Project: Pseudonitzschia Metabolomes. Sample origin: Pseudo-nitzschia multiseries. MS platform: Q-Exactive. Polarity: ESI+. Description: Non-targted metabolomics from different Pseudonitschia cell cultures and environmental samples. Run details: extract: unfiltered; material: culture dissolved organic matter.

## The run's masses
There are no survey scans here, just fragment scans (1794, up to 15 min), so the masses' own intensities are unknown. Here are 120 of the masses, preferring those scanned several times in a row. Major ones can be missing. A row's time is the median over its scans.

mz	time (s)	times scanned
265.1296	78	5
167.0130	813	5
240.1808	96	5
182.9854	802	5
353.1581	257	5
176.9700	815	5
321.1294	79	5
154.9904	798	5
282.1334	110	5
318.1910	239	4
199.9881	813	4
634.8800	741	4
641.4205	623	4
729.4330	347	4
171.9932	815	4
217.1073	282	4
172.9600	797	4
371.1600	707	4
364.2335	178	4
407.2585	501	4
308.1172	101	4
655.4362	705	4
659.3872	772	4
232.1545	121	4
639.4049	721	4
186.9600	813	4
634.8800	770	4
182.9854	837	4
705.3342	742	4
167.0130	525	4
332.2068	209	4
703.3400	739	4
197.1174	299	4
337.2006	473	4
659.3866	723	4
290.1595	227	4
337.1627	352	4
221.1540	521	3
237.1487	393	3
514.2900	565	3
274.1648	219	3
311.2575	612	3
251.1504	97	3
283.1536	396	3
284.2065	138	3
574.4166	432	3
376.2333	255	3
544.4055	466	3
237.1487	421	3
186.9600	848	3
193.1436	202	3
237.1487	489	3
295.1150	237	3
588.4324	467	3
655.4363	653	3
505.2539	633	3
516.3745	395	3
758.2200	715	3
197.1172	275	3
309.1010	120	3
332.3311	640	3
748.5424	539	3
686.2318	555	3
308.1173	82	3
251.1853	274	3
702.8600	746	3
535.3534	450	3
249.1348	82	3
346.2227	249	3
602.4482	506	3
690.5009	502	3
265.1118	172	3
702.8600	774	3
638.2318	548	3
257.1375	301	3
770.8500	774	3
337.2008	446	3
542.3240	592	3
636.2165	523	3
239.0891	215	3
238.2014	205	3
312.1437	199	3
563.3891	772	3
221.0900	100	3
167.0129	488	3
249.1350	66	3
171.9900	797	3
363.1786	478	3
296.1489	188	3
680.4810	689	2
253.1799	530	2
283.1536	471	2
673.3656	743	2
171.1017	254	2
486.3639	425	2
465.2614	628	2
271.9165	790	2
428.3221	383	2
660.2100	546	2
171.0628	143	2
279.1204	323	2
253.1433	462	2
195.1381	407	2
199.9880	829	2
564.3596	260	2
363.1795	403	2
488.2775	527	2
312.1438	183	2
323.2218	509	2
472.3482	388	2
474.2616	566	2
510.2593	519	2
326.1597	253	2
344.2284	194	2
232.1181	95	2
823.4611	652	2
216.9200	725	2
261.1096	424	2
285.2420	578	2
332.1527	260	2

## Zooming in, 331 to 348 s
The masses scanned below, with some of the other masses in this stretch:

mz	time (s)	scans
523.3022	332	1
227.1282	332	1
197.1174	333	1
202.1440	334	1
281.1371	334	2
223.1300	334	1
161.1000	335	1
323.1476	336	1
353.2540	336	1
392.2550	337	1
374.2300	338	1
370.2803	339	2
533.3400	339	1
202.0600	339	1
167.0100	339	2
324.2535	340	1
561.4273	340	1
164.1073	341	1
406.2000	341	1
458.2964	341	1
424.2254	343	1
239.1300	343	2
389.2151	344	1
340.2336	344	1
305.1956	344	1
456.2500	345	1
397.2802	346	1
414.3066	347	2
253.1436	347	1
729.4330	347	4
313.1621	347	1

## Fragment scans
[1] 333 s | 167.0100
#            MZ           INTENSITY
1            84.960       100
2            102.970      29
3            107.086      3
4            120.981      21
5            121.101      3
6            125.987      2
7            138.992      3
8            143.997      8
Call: Reads as calcium adduct ion (CaC3H8N2O2Na+). Confidence 0.86.

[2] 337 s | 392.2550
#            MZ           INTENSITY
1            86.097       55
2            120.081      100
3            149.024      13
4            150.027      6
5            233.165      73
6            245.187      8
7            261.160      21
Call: [M+H]+ of C21H33N3O4; a weak lead is Phe-Leu-Ile, CCC(C)C(NC(=O)C(CC(C)C)NC(=O)C(N)Cc1ccccc1)C(=O)O or something close to it. Confidence 0.52. Likely class: Polypeptides.
Peak assignments:
  m/z 86.097 C5H12N+
  m/z 120.081 C8H10N+
  m/z 149.024 C8H5O3+
  m/z 233.165 C14H21N2O+
  m/z 245.187 C12H25N2O3+
  m/z 261.160 C15H21N2O2+

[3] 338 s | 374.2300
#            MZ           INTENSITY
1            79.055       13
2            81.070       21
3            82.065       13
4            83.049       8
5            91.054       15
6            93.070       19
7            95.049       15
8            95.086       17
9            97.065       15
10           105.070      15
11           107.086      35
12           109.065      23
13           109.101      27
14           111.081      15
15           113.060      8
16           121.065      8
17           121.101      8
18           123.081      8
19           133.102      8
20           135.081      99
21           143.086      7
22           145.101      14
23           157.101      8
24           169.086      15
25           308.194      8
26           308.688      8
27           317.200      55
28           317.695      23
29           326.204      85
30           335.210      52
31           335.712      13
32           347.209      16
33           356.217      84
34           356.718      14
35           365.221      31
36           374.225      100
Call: Low-mass fragments fit 157.101 C12H13+, 145.101 C11H13+, 143.086 C11H11+, 135.081 C9H11O+, 133.102 C10H13+, 123.081 C8H11O+, 121.101 C9H13+, 121.065 C8H9O+, 113.060 C6H9O2+, 111.081 C7H11O+, 109.101 C8H13+, 109.065 C7H9O+, 107.086 C8H11+, 105.070 C8H9+, 97.065 C6H9O+, 95.086 C7H11+, 95.049 C6H7O+, 93.070 C7H9+, 91.054 C7H7+, 83.049 C5H7O+, 82.065 C5H8N+, 81.070 C6H9+, 79.055 C6H7+. No formula scored well. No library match.

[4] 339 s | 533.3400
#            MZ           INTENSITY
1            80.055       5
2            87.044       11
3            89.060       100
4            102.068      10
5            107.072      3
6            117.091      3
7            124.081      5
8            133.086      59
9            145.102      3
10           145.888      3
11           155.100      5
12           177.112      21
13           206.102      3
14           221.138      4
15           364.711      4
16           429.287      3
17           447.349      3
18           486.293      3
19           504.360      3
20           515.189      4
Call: Low-mass fragments fit 133.086 C6H13O3+, 89.060 C4H9O2+, 87.044 C4H7O2+. Commonly read as 133.086 (polyethylene glycol unit), 89.060 (polyethylene glycol unit), though other structures fit. No formula scored well. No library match.

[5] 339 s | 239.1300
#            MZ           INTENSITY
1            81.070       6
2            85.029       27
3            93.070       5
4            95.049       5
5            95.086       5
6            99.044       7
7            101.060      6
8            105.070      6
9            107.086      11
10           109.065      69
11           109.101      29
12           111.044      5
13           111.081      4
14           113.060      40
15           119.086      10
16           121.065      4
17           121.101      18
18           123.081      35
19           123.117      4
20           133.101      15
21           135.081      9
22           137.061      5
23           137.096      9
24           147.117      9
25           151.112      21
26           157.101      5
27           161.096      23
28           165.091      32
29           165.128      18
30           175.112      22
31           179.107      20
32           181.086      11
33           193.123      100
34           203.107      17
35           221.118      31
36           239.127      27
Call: Low-mass fragments fit 165.128 C11H17O+, 151.112 C10H15O+, 147.117 C11H15+, 137.096 C9H13O+, 135.081 C9H11O+, 133.101 C10H13+, 121.101 C9H13+, 119.086 C9H11+, 111.044 C6H7O2+, 109.101 C8H13+, 107.086 C8H11+, 105.070 C8H9+, 99.044 C5H7O2+, 95.086 C7H11+, 93.070 C7H9+, 81.070 C6H9+. No formula scored well. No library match.

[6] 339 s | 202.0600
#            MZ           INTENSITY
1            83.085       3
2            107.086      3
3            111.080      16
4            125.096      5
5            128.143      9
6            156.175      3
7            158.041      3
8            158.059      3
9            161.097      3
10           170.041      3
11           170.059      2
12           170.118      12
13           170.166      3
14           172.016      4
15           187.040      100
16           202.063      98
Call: No formula scored well. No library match.

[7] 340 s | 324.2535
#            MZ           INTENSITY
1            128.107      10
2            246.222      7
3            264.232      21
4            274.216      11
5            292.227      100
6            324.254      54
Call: Ion C19H34NO3+, likely [M+H]+ of C19H33NO3; structure open. Confidence 0.73.
Peak assignments:
  m/z 128.107 C7H14NO+
  m/z 246.222 C17H28N+ loss of C2H6O3
  m/z 264.232 C17H30NO+ loss of C2H4O2
  m/z 274.216 C18H28NO+
  m/z 292.227 C18H30NO2+ loss of CH4O
  m/z 324.254 C19H34NO3+ precursor

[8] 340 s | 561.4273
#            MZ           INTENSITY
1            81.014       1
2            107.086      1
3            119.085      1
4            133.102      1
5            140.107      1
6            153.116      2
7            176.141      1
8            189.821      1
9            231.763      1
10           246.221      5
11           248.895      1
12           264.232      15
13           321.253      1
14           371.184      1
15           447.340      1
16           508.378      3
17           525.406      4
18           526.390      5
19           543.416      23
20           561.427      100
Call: Composition C33H57N2O5+; not identified further. Confidence 1.00.
Peak assignments:
  m/z 140.107 C8H14NO+
  m/z 246.221 C17H28N+
  m/z 264.232 C17H30NO+
  m/z 508.378 C33H50NO3+ loss of 2 H2O + NH3
  m/z 525.406 C33H53N2O3+ loss of 2 H2O
  m/z 526.390 C33H52NO4+ loss of H2O + NH3
  m/z 543.416 C33H55N2O4+ loss of H2O
  m/z 561.427 C33H57N2O5+ precursor

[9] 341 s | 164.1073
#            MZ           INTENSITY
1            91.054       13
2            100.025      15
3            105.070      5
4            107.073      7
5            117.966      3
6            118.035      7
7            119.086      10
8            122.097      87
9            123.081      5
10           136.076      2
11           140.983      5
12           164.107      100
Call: Ion C10H14NO+, likely [M+H]+ of C10H13NO; structure open. Confidence 0.96. Likely class: Benzene and substituted derivatives.
Peak assignments:
  m/z 91.054 C7H7+ loss of C3H7NO
  m/z 105.070 C8H9+ loss of C2H5NO
  m/z 119.086 C9H11+ loss of CH3NO
  m/z 122.097 C8H12N+ loss of C2H2O
  m/z 123.081 C8H11O+ loss of C2H3N
  m/z 164.107 C10H14NO+ precursor
Possible structures for C10H13NO [M+H]+ (probability):
  N-(2,4-Dimethylphenyl)acetamide, CC(=O)Nc1ccc(C)cc1C 0.06
  N-(2,6-Dimethylphenyl)acetamide, CC(=O)Nc1c(C)cccc1C 0.05
  other 0.89

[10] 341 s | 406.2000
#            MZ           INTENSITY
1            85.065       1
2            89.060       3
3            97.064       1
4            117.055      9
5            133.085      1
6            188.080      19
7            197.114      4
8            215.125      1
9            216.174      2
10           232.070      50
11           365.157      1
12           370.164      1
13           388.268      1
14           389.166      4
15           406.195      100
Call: Low-mass fragments fit 117.055 C5H9O3+, 89.060 C4H9O2+. No formula scored well. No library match.

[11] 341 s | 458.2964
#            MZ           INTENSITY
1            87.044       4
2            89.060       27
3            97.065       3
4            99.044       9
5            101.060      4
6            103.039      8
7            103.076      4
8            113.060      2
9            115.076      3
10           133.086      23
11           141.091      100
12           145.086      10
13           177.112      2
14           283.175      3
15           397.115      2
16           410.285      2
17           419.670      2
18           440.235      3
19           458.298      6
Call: Ion C20H44NO10+, likely [M+NH4]+ of C20H40O10; structure open. Confidence 0.86.
Peak assignments:
  m/z 89.060 C4H9O2+
  m/z 99.044 C5H7O2+
  m/z 101.060 C5H9O2+
  m/z 103.039 C4H7O3+
  m/z 133.086 C6H13O3+
  m/z 141.091 C8H13O2+
  m/z 145.086 C7H13O3+
  m/z 458.298 C20H44NO10+ precursor

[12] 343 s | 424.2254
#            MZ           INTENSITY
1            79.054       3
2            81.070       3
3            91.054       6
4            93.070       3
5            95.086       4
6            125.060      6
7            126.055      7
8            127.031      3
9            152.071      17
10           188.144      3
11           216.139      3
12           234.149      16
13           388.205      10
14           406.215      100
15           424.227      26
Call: Ion C23H35ClNO4+, likely [M+H]+ of C23H34ClNO4; structure open. Confidence 0.90.
Peak assignments:
  m/z 91.054 C7H7+
  m/z 125.060 C7H9O2+
  m/z 126.055 C6H8NO2+
  m/z 152.071 C8H10NO2+
  m/z 234.149 C14H20NO2+
  m/z 388.205 C23H31ClNO2+ loss of 2 H2O
  m/z 406.215 C23H33ClNO3+ loss of H2O
  m/z 424.227 C23H35ClNO4+ precursor

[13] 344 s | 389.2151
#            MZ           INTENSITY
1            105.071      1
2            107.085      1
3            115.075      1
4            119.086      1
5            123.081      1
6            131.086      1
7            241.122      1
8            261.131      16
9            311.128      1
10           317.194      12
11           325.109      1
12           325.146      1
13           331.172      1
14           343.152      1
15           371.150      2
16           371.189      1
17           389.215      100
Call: Tentatively CCCCOCCOCCOCCOCCOCCOCCC(=O)O (C17H34O8, [M+Na]+). Confidence 0.64. Likely class: Carboxylic acids and derivatives.
Peak assignments:
  m/z 105.071 C8H9+
  m/z 123.081 C8H11O+
  m/z 261.131 C10H22NaO6+
  m/z 317.194 C14H30NaO6+ loss of C3H4O2
  m/z 389.215 C17H34NaO8+ precursor
Possible structures for C17H34O8 [M+Na]+ (probability):
  CCCCOCCOCCOCCOCCOCCOCCC(=O)O 0.64
  other 0.36

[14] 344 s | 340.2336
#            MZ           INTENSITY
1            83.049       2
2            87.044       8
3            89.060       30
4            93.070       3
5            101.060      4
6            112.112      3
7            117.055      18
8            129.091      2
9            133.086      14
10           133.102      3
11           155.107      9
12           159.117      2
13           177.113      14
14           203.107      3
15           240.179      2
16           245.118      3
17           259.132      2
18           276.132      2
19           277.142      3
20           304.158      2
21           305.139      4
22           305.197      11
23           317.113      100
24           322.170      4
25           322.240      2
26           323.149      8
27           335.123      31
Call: Composition C15H34NO7+; not identified further. This scan alone may not settle the call.

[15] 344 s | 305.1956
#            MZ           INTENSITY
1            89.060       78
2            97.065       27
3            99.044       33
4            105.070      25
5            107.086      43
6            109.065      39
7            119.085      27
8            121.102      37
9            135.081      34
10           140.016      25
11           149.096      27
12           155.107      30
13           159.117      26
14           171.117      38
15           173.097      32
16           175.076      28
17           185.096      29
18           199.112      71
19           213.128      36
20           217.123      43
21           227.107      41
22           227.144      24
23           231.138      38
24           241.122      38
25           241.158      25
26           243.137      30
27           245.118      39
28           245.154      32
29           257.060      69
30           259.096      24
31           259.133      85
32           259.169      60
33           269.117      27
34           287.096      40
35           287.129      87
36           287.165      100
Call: Composition C15H29O6+; not identified further. This scan alone may not settle the call.

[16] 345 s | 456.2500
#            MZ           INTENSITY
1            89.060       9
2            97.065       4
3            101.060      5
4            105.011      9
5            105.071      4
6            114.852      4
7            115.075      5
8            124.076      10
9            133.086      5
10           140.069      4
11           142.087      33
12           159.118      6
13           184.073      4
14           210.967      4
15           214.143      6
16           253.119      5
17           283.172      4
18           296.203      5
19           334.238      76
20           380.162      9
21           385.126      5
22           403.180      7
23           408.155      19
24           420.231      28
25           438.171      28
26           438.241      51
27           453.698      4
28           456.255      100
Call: Neutral losses: H2O to 438.241. Tentative formulas, best first: C23H39NO6P+ 0.64. The first would be C23H38NO6P as [M+H]+. Under C23H39NO6P+: peaks explained: 438.241 C23H37NO5P+, 420.231 C23H35NO4P+, 334.238 C20H32NO3+, 214.143 C11H20NO3+, 184.073 C5H15NO4P+, 159.118 C12H15+, 142.087 C7H12NO2+, 124.076 C7H10NO+, 115.075 C6H11O2+, 105.071 C8H9+, 101.060 C5H9O2+, 97.065 C6H9O+. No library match.

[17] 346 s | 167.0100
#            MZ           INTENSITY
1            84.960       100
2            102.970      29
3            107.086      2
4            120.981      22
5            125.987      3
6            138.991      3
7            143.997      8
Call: Reads as calcium adduct ion (CaC3H8N2O2Na+). Confidence 0.86.

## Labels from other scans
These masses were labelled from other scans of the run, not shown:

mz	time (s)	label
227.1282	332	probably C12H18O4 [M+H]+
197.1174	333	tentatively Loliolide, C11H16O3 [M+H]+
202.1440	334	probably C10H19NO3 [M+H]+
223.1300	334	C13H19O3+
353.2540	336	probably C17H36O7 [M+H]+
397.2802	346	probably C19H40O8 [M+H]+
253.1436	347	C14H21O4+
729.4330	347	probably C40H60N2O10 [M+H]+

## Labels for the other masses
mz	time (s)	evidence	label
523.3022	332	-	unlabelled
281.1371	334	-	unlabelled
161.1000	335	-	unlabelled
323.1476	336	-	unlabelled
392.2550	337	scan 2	tentatively Phe-Leu-Ile or an isomer, C21H33N3O4 [M+H]+
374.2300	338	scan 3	unlabelled
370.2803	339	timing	probably [M+NH4]+ of the molecule that gives 353.2540 (C17H36O7)
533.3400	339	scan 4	unlabelled
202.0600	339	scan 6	unlabelled
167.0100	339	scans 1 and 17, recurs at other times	probably a calcium adduct ion (perhaps background, or a peak's tail)
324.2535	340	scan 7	probably C19H33NO3 [M+H]+
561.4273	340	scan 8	C33H57N2O5+
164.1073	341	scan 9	probably C10H13NO [M+H]+
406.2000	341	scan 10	unlabelled
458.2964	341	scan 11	probably C20H40O10 [M+NH4]+
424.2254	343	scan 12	probably C23H34ClNO4 [M+H]+
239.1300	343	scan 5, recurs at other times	unlabelled (perhaps background, or a peak's tail)
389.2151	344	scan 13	tentatively CCCCOCCOCCOCCOCCOCCOCCC(=O)O, C17H34O8 [M+Na]+, usually a lab contaminant
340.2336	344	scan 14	probably C15H34NO7+, in a PEG-type series, so probably a contaminant
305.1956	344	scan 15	probably C15H29O6+
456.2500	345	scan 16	unlabelled
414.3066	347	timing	probably [M+NH4]+ of the molecule that gives 397.2802 (C19H40O8)
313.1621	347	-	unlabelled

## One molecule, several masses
- At 336 s, 2 masses probably come from one molecule, C17H36O7: 353.2540 [M+H]+ and 370.2803 [M+NH4]+.
- At 346 s, 2 masses probably come from one molecule, C19H40O8: 397.2802 [M+H]+ and 414.3066 [M+NH4]+.